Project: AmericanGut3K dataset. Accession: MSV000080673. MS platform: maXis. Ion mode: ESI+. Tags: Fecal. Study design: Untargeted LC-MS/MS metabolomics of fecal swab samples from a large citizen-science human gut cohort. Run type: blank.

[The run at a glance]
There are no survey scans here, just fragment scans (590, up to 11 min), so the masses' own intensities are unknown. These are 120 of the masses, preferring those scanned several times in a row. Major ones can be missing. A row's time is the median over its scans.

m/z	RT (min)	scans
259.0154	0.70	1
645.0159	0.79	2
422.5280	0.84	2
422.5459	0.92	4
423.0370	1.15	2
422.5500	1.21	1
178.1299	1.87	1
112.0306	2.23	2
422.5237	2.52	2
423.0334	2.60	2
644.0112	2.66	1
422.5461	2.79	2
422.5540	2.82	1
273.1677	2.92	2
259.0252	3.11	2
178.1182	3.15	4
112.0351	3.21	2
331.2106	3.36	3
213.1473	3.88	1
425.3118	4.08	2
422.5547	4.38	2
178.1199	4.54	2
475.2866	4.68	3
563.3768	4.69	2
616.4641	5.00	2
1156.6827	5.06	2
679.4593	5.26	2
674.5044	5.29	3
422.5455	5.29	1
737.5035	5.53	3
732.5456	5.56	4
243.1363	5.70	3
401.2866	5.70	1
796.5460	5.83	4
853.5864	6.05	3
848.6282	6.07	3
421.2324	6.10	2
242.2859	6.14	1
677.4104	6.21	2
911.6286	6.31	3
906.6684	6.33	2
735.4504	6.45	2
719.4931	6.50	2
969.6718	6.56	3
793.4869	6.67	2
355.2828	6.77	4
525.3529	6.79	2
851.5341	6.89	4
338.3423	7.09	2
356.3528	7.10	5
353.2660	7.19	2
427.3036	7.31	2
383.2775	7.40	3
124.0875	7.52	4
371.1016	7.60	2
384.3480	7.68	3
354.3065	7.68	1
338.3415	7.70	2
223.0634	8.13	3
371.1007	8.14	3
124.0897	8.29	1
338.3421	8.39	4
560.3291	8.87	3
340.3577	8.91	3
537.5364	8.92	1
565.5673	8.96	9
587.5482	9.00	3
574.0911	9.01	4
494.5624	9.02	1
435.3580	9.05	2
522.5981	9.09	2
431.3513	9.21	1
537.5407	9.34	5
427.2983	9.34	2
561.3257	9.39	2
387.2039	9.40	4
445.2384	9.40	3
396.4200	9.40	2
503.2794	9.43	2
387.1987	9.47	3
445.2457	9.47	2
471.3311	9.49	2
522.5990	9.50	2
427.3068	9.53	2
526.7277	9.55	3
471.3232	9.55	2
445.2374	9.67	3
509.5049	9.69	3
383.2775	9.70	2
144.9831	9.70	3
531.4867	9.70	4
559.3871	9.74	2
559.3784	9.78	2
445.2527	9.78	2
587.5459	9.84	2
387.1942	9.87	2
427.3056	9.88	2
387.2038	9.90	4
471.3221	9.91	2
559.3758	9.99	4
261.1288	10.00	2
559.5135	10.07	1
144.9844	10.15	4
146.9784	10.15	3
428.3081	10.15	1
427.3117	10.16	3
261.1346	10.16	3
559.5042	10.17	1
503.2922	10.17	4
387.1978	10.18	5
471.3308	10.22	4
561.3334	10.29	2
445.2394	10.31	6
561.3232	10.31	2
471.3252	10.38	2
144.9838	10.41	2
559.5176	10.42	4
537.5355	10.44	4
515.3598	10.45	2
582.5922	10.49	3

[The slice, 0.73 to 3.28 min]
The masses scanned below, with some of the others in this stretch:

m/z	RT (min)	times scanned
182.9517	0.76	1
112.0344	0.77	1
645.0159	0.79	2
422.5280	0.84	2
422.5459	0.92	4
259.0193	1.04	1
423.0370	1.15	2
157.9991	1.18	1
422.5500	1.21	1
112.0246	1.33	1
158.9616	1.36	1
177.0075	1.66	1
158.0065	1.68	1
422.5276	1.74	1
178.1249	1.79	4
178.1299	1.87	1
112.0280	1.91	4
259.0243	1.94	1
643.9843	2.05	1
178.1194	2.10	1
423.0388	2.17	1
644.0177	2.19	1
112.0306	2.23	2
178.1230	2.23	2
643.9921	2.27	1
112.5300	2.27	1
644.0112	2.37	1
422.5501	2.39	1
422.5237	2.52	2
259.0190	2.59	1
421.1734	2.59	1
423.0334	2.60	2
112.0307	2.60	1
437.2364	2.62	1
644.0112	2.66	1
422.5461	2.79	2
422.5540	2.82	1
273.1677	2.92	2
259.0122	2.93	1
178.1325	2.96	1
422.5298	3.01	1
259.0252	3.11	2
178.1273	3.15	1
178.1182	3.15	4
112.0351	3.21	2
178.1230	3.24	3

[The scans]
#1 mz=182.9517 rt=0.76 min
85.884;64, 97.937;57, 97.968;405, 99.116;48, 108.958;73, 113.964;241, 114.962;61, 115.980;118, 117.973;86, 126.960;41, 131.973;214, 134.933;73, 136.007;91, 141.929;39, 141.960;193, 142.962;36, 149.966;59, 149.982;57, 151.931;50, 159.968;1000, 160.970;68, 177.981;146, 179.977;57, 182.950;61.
Likely inorganic or metal-containing ion.

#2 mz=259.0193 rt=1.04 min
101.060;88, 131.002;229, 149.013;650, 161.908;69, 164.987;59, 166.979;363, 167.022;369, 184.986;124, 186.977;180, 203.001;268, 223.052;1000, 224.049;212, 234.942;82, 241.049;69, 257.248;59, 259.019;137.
Reads as iron adduct ion (FeC10H16O2Cl+).

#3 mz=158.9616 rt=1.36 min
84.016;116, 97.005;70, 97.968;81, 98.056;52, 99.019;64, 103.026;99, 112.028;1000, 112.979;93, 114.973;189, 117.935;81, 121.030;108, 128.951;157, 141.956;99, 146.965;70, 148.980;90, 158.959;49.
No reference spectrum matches. No formula scored well. Mass differences fit CH2O to 128.951.

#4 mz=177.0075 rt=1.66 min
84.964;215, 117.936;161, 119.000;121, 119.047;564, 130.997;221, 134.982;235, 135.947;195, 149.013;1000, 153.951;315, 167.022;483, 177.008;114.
Tentative composition C8H7ClNaO+. Some main peaks are unassigned, so the spectrum may be mixed.

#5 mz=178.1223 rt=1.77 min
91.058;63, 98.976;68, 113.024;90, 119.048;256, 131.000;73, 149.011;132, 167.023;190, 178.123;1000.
Composition C11H16NO+; not identified further.

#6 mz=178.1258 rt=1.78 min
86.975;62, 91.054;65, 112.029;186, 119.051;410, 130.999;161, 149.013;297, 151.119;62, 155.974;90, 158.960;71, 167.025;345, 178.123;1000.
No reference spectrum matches. No formula scored well. Mass differences fit C3H9N to 119.051.

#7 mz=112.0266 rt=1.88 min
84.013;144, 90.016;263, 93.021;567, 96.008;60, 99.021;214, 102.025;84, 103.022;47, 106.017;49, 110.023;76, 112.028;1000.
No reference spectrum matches. No formula scored well. Fragments with one fitting formula: 96.008 C4H2NO2+.

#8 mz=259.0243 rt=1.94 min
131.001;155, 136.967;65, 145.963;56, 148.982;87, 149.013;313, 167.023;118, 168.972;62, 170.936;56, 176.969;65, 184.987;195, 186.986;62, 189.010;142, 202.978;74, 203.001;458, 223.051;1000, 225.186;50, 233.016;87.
Reads as iron adduct ion (FeC9H15O5+).

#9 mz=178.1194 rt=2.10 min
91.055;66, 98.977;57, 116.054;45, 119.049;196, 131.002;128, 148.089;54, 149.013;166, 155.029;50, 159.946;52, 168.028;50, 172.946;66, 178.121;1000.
Tentative composition C9H17NNaO+. This scan alone may not settle the call.

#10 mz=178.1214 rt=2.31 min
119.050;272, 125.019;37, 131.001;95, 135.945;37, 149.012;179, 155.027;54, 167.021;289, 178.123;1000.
Tentative composition C11H16NO+. This scan alone may not settle the call.

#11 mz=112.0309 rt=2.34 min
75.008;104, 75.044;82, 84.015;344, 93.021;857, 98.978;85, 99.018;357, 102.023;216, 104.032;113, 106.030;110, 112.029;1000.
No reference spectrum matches. No formula scored well.

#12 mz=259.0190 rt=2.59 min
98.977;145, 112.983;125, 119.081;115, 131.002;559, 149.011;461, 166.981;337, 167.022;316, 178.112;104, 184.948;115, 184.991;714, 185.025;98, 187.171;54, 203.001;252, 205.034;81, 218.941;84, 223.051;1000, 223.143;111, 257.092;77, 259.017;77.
Reads as iron adduct ion (FeC10H16O2Cl+).

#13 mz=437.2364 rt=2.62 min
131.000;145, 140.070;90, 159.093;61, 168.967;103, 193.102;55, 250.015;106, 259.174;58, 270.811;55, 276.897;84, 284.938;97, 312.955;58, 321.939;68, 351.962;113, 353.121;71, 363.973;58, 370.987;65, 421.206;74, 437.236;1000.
Composition C18H38NaO10+; not identified further. Another ion of the same compound would help confirm this.

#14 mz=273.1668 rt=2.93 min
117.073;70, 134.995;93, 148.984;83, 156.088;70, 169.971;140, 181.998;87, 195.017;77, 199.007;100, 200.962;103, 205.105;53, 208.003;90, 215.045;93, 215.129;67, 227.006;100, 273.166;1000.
Tentative composition C12H26NaO5+. This scan alone may not settle the call.

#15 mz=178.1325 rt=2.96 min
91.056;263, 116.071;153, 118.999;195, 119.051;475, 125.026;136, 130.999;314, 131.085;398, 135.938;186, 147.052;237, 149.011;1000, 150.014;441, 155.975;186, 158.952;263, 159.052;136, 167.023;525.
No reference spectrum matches. No formula scored well. Fragments with one fitting formula: 131.085 C10H11+.

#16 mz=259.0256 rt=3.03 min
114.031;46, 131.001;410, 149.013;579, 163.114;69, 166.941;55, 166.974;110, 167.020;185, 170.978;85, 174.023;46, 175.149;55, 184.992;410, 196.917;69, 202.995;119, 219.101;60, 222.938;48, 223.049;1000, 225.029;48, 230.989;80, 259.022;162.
Likely metal adduct ion.

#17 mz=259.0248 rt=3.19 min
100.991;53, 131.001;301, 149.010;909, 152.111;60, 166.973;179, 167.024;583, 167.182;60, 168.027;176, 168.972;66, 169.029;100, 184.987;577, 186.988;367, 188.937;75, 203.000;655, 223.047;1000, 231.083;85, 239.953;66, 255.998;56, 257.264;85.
Likely metal adduct ion.

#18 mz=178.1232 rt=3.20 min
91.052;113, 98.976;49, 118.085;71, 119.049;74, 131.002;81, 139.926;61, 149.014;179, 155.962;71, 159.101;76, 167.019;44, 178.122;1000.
Composition C11H16NO+; not identified further. This scan alone may not settle the call.

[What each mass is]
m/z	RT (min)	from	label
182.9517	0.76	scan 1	probably an inorganic or metal-containing ion
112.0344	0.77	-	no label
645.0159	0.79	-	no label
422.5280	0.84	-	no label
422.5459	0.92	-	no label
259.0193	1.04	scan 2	probably an iron adduct ion
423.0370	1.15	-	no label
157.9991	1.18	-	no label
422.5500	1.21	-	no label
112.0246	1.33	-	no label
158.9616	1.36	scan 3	no label
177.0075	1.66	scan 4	tentatively C8H7ClNaO+ (the spectrum may be mixed)
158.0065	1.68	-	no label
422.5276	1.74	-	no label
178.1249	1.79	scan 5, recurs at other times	probably C11H16NO+ (perhaps background, or a peak's tail)
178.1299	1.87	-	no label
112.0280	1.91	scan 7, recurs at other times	no label (perhaps background, or a peak's tail)
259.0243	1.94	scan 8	probably an iron adduct ion
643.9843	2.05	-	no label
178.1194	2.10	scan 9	tentatively C9H17NNaO+
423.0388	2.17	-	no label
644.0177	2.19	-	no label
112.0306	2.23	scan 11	no label
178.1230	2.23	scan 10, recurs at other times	tentatively C11H16NO+ (perhaps background, or a peak's tail)
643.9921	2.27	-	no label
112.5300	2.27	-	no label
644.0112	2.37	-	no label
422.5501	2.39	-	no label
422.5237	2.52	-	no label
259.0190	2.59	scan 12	probably an iron adduct ion
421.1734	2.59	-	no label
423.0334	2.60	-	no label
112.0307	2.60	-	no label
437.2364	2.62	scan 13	probably C18H38NaO10+
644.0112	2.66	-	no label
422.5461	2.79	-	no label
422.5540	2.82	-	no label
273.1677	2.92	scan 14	tentatively C12H26NaO5+
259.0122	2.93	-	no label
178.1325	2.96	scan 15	no label
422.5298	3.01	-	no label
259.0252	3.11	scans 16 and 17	probably a metal adduct ion
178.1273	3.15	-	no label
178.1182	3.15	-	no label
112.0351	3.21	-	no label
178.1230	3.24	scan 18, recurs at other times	probably C11H16NO+ (perhaps background, or a peak's tail)